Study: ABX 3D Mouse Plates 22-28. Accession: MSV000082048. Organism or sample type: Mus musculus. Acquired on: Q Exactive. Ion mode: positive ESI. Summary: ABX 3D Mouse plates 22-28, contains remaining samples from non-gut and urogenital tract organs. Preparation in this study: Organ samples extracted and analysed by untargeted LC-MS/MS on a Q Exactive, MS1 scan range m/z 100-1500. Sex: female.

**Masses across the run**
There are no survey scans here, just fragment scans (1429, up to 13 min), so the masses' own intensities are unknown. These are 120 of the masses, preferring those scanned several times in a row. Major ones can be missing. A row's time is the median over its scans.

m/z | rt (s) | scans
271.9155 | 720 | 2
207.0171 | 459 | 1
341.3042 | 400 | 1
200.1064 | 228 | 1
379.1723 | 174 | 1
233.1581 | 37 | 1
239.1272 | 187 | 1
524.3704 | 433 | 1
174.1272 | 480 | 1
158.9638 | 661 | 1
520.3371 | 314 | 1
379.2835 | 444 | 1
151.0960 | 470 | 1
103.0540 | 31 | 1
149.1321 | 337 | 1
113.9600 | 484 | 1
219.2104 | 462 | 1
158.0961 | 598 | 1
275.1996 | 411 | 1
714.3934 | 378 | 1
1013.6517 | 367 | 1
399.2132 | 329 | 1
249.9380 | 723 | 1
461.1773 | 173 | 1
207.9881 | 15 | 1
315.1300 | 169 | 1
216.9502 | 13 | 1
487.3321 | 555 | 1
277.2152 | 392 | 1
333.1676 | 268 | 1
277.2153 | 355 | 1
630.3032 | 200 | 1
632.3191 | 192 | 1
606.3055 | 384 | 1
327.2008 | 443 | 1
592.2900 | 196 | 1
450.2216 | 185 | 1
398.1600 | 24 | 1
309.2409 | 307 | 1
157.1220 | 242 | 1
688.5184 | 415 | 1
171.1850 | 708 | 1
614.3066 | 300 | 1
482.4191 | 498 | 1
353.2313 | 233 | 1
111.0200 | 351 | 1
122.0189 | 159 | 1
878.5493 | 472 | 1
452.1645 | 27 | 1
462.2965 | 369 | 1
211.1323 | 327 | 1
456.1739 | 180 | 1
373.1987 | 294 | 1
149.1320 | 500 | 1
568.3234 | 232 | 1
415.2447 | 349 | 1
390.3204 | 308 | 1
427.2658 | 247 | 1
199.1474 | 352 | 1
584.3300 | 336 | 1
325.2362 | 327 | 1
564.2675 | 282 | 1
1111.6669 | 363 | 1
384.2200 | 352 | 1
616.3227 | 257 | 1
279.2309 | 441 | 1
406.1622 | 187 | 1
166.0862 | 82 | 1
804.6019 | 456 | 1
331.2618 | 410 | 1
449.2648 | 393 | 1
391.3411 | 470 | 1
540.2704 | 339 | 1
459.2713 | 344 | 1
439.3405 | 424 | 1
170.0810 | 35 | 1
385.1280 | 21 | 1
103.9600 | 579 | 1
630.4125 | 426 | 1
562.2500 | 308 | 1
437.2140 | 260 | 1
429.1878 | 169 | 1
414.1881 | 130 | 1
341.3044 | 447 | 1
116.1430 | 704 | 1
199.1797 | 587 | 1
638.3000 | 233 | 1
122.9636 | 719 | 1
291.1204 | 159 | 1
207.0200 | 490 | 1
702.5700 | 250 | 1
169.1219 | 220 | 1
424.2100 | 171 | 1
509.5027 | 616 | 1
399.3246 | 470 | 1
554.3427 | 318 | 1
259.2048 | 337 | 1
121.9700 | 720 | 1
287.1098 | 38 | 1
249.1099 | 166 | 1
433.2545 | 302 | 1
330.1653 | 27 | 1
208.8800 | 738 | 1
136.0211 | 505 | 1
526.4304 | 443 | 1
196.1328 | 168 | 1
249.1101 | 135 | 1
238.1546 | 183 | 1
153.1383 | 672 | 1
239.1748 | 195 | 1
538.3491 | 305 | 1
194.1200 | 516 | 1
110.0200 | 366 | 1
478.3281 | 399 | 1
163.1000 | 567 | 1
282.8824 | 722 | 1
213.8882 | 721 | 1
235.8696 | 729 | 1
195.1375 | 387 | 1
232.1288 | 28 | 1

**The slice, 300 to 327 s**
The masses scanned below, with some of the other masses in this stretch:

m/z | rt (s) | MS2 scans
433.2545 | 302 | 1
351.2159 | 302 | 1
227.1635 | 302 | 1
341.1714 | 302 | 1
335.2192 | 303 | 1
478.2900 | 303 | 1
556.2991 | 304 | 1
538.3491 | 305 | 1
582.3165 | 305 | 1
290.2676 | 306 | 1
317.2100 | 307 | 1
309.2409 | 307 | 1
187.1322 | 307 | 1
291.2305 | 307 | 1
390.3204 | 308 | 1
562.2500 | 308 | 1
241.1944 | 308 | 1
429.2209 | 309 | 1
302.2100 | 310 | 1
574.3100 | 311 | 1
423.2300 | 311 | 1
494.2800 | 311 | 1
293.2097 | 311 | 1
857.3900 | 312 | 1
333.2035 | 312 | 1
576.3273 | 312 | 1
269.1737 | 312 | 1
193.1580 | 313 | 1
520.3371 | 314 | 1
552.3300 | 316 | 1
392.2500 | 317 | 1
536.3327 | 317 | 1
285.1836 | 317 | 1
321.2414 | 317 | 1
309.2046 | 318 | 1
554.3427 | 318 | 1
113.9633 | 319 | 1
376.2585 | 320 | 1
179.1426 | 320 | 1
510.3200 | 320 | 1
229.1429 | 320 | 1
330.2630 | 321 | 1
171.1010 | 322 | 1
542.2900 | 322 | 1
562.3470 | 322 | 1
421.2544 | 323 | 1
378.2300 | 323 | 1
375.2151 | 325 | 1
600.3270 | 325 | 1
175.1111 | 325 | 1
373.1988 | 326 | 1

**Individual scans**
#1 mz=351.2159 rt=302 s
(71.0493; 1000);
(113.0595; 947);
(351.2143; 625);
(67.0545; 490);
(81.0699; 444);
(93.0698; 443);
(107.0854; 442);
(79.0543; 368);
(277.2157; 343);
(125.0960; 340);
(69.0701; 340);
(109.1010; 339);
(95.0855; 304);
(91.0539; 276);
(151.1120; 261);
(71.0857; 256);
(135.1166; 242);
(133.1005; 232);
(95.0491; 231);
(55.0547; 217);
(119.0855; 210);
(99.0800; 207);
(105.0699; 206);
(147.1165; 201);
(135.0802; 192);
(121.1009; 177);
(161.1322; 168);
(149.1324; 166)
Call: Fragments: 113.0595 C6H9O2+, 81.0699 C6H9+, 71.0493 C4H7O+, 67.0545 C5H7+. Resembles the [M+H-H2O]+ spectrum of FA 18:3;O2 (m/z 293.2111); the precursor differs by +C2H2O2. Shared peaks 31, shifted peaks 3. That gives C20H31O5+. The link is tentative.

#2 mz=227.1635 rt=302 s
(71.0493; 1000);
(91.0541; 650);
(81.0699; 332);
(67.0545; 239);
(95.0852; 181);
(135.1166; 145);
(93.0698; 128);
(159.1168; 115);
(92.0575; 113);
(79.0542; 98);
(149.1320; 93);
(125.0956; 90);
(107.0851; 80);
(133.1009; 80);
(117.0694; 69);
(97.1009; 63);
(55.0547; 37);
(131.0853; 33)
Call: Ion formula C13H23O3+; adduct and structure open. (p = 0.99)

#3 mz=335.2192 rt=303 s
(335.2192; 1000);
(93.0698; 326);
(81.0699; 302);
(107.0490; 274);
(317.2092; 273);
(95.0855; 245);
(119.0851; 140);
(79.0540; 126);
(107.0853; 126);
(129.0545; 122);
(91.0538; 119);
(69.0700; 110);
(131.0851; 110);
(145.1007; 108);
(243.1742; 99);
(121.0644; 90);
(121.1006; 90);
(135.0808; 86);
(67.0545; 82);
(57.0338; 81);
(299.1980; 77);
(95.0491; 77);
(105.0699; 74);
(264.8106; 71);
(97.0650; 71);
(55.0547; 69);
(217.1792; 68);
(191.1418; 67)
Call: Tentative composition C18H32NaO4+. (p = 0.64)

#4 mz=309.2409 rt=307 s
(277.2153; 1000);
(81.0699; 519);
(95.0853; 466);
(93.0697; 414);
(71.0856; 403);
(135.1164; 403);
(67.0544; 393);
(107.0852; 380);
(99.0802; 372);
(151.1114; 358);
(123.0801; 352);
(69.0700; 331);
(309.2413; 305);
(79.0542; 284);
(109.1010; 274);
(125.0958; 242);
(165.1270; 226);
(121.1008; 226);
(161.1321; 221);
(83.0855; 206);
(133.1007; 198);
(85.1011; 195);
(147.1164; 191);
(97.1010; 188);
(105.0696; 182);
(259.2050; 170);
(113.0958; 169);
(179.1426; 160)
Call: Peaks explained: 277.2153 C18H29O2+, 135.1164 C10H15+, 95.0853 C7H11+, 93.0697 C7H9+, 81.0699 C6H9+, 71.0856 C5H11+. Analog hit: FA 18:3;O | [M+H]+ | delta +14.0157 | +CH2. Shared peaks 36, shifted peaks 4. That gives C19H32O3 ([M+H]+). Suggests one more CH2 (methylated form or homolog). The link is tentative.

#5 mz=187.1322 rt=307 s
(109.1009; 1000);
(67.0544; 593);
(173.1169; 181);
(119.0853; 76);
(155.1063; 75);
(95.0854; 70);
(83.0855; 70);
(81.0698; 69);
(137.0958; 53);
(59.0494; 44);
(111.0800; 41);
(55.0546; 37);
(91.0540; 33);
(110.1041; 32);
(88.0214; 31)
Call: Fragment formulas: 109.1009 C8H13+, 67.0544 C5H7+. Likely formula C10H18O3 ([M+H]+, ion C10H19O3+). (p = 0.99).
Chance of each structure for C10H18O3 [M+H]+: 18% Methyl 9-oxononanoate, COC(=O)CCCCCCCC=O; 82% something else

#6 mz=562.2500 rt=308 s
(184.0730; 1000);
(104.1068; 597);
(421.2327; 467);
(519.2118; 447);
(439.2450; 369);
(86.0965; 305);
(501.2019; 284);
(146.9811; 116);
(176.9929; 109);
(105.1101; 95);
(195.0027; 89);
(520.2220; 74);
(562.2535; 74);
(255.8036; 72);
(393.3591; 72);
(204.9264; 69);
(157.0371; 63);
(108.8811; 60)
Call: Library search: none. Formula: undetermined. Precursor loses C2H8NO4P to 421.2327. By mass alone: 104.1068 C5H14NO+, 86.0965 C5H12N+. Often a marker: 104.1068 (choline); isomers are possible.

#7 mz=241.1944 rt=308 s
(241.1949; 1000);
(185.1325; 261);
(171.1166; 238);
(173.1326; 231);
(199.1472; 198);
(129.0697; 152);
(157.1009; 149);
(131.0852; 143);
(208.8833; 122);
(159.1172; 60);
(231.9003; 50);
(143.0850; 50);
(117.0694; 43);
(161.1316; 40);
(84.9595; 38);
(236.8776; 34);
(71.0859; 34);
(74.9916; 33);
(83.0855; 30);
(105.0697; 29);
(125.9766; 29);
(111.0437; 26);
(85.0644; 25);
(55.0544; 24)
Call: Fragment formulas: 199.1472 C15H19+, 185.1325 C14H17+, 173.1326 C13H17+, 171.1166 C13H15+. Ion formula C18H25+; adduct and structure open. (p = 0.99)

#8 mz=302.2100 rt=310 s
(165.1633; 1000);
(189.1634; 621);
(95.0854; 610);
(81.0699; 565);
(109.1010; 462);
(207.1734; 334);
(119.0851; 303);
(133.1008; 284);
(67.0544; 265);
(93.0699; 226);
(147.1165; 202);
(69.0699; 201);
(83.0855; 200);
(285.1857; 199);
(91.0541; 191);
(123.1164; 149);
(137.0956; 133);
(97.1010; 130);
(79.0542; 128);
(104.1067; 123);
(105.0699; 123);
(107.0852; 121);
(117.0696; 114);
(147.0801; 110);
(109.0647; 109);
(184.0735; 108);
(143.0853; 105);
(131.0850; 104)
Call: Fragments: 189.1634 C14H21+, 165.1633 C12H21+, 95.0854 C7H11+. Precursor ion composition C19H28NO2+; no structure assigned.

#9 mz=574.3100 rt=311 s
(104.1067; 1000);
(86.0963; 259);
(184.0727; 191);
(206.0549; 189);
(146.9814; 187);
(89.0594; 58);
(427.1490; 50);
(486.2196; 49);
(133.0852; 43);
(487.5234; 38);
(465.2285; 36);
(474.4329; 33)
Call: Fragments: 206.0549 C5H14NNaO4P+, 146.9814 C2H5NaO4P+, 133.0852 C6H13O3+, 104.1067 C5H14NO+, 89.0594 C4H9O2+, 86.0963 C5H12N+. Tentative composition C26H50NNaO9P+. (p = 0.66)

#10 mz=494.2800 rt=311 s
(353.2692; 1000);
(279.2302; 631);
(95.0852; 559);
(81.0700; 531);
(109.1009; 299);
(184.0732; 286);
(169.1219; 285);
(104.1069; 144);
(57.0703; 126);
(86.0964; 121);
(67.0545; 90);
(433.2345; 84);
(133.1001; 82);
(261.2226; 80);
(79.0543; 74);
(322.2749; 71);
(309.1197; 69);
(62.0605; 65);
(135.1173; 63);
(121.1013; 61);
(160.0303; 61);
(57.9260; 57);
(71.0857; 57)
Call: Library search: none. Formula: undetermined. By mass alone: 169.1219 C10H17O2+, 109.1009 C8H13+, 104.1069 C5H14NO+, 95.0852 C7H11+, 81.0700 C6H9+.

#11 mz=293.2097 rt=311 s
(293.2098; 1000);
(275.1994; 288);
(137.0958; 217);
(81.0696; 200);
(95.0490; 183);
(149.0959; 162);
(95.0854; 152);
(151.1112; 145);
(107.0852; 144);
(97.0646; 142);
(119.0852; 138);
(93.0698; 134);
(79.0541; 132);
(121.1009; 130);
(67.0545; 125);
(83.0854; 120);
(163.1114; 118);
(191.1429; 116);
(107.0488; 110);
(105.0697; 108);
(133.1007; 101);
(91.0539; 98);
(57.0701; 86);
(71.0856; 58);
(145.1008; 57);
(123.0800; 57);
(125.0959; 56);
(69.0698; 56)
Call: Fragments: 275.1994 C18H27O2+, 137.0958 C9H13O+, 95.0490 C6H7O+, 81.0696 C6H9+. Ion formula C18H29O3+; adduct and structure open. (p = 0.99)

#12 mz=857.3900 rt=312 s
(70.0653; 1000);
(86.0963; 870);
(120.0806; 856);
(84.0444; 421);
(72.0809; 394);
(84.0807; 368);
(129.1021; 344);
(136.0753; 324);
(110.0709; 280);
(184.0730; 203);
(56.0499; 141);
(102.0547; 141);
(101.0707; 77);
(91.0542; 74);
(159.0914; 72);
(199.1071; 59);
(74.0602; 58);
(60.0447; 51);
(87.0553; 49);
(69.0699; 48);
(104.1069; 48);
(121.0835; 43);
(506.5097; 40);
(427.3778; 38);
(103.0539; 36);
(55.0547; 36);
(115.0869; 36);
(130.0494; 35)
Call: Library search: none. Formula: undetermined. By mass alone: 120.0806 C8H10N+, 86.0963 C5H12N+, 84.0444 C4H6NO+, 72.0809 C4H10N+, 70.0653 C4H8N+. Often a marker: 120.0806 (phenylalanine immonium), 84.0444 (glutamate or glutamine fragment), 70.0653 (proline immonium); isomers are possible.

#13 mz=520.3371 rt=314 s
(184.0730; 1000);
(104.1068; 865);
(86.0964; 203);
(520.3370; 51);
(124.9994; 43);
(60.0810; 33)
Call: Fragments: 184.0730 C5H15NO4P+, 104.1068 C5H14NO+. Lipid: LPC 18:2 (C26H50NO7P, [M+H]+).

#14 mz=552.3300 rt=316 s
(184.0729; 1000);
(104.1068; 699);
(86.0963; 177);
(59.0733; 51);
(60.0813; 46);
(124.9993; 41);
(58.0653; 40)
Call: Fragment formulas: 184.0729 C5H15NO4P+, 104.1068 C5H14NO+, 86.0963 C5H12N+, 60.0813 C3H10N+. A weak lead: LPC 18:2;O2, C26H50NO9P, [M+H]+. (p = 0.91)

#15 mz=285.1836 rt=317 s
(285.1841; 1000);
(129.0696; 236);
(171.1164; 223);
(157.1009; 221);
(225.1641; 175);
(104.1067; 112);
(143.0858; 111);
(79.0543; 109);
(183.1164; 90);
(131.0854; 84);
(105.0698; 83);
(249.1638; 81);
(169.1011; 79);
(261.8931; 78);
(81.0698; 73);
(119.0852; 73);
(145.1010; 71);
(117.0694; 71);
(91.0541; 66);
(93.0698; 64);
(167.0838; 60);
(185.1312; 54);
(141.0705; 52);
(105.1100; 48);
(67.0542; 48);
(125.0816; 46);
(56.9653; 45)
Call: Fragments: 225.1641 C17H21+, 171.1164 C13H15+, 157.1009 C12H13+, 143.0858 C11H11+, 129.0696 C10H9+, 79.0543 C6H7+. Ion formula C19H25O2+; adduct and structure open. (p = 1.00)

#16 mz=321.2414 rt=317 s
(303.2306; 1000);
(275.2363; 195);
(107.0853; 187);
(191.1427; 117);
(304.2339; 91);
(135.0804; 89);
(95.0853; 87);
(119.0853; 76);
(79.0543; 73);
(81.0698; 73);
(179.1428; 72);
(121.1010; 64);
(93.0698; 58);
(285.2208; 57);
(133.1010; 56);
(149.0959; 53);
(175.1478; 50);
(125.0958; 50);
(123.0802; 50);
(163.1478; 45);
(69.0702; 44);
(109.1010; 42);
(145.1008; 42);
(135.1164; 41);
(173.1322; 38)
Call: Peaks explained: 303.2306 C20H31O2+, 275.2363 C19H31O+, 191.1427 C13H19O+, 135.0804 C9H11O+, 107.0853 C8H11+, 95.0853 C7H11+. Likely formula C20H32O3 ([M+H]+, ion C20H33O3+). (p = 0.97)

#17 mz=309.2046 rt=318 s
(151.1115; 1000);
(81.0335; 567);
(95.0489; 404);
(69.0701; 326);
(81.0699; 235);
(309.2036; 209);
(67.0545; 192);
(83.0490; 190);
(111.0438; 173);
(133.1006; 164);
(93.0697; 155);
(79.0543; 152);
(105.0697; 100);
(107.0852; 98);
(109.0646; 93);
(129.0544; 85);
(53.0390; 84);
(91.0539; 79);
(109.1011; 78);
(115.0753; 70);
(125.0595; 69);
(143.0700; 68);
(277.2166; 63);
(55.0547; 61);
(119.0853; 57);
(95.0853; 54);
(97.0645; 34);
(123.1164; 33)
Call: Fragments: 151.1115 C10H15O+, 95.0489 C6H7O+, 81.0699 C6H9+, 81.0335 C5H5O+, 69.0701 C5H9+, 67.0545 C5H7+. Level 3: related to FA 18:3;O, with +O -H2 (+13.9793 Da). 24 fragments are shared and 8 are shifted. Formula C18H28O4, [M+H]+. Likely change: CH2 oxidized to a carbonyl. The link is tentative.

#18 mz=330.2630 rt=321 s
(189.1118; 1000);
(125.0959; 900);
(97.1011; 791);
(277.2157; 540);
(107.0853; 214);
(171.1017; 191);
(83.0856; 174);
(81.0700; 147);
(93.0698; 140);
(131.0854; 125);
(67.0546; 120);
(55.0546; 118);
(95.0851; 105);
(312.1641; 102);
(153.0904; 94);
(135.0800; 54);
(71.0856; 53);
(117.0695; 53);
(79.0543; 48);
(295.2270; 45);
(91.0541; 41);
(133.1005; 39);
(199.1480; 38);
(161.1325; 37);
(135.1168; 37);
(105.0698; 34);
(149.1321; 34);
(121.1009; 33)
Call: Peaks explained: 189.1118 C9H17O4+, 125.0959 C8H13O+, 97.1011 C7H13+. Likely formula C18H32O4 ([M+NH4]+, ion C18H36NO4+). (p = 0.73). Class: Fatty Acyls.
Chance of each structure for C18H32O4 [M+NH4]+: 49% 9-[(Z)-non-2-enoxy]-9-oxononanoic acid, CCCCCCC=CCOC(=O)CCCCCCCC(=O)O; 51% something else

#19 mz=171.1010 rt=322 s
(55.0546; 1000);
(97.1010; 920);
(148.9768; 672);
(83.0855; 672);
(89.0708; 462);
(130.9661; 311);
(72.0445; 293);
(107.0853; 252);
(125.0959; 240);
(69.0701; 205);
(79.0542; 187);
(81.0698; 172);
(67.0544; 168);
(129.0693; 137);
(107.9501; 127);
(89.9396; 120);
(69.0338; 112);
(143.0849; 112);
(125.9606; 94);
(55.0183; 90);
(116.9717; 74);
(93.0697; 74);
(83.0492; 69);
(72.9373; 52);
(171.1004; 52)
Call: Assigned product ions: 97.1010 C7H13+, 83.0855 C6H11+, 55.0546 C4H7+. Ion formula C9H15O3+; adduct and structure open. (p = 1.00) Class: Lactones.

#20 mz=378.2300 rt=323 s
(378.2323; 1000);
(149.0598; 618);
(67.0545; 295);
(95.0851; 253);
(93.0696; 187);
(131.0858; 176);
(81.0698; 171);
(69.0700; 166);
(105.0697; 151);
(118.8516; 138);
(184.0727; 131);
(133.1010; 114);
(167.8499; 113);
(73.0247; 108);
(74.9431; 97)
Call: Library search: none. Tentative formulas, best first: C18H36NO5S+ 0.51. Top candidate: [M+H]+ of C18H35NO5S. Assuming C18H36NO5S+: fragments: 149.0598 C9H9O2+, 131.0858 C10H11+, 95.0851 C7H11+, 93.0696 C7H9+, 81.0698 C6H9+, 67.0545 C5H7+.

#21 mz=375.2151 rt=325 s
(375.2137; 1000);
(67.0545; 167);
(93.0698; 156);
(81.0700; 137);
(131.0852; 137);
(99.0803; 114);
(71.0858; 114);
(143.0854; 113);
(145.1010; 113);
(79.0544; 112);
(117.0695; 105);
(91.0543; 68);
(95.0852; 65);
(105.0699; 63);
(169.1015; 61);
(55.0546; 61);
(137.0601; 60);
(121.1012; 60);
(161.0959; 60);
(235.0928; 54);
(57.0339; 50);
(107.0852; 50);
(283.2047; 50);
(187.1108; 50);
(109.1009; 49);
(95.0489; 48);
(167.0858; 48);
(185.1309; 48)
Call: Tentative composition C22H31O5+. Another ion of the same compound would help confirm this. (p = 0.87)

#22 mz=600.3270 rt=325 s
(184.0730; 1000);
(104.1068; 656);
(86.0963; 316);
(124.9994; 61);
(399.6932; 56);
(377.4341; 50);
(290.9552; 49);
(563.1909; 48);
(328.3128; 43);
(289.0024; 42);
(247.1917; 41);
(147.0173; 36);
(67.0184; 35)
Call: Assigned product ions: 184.0730 C5H15NO4P+, 124.9994 C2H6O4P+, 104.1068 C5H14NO+, 86.0963 C5H12N+. Likely formula C30H50NO9P ([M+H]+, ion C30H51NO9P+). (p = 0.71)

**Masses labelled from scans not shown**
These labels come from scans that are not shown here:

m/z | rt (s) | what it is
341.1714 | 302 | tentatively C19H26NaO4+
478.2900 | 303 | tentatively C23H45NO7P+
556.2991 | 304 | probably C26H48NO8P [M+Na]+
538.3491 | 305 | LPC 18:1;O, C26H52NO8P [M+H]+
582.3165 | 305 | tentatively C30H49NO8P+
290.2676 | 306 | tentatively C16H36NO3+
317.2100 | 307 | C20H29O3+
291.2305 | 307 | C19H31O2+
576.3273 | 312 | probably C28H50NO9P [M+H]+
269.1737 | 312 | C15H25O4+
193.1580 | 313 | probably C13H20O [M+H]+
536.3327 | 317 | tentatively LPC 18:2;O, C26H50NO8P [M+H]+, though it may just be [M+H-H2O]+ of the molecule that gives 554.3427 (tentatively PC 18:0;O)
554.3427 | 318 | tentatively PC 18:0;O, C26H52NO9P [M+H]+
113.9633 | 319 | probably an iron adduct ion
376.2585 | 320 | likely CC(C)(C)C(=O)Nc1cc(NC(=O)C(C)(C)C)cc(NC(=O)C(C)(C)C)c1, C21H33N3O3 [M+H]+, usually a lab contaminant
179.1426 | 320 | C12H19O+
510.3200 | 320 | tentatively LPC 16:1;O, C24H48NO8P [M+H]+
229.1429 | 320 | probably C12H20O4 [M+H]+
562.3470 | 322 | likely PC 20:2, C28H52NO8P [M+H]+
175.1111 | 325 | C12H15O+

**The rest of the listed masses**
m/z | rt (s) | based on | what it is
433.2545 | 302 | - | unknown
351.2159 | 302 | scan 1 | C20H31O5+
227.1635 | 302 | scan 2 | C13H23O3+
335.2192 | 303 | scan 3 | tentatively C18H32NaO4+
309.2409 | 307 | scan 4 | probably C19H32O3 [M+H]+
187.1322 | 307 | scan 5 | probably C10H18O3 [M+H]+
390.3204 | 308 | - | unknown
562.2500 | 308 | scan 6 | unknown
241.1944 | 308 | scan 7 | C18H25+
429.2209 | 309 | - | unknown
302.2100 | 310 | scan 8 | C19H28NO2+
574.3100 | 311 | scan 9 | tentatively C26H50NNaO9P+
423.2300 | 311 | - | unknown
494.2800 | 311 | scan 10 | unknown
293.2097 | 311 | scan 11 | C18H29O3+
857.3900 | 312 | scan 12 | unknown
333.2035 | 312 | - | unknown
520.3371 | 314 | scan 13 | LPC 18:2, C26H50NO7P [M+H]+
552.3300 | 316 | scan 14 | tentatively LPC 18:2;O2, C26H50NO9P [M+H]+
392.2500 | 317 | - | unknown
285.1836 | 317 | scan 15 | C19H25O2+
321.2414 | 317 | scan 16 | probably C20H32O3 [M+H]+
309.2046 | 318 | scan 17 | probably C18H28O4 [M+H]+
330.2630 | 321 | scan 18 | probably C18H32O4 [M+NH4]+
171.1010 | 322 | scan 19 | C9H15O3+
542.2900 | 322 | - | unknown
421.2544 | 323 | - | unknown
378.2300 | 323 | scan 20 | unknown
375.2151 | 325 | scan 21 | tentatively C22H31O5+
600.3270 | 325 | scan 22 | probably C30H50NO9P [M+H]+
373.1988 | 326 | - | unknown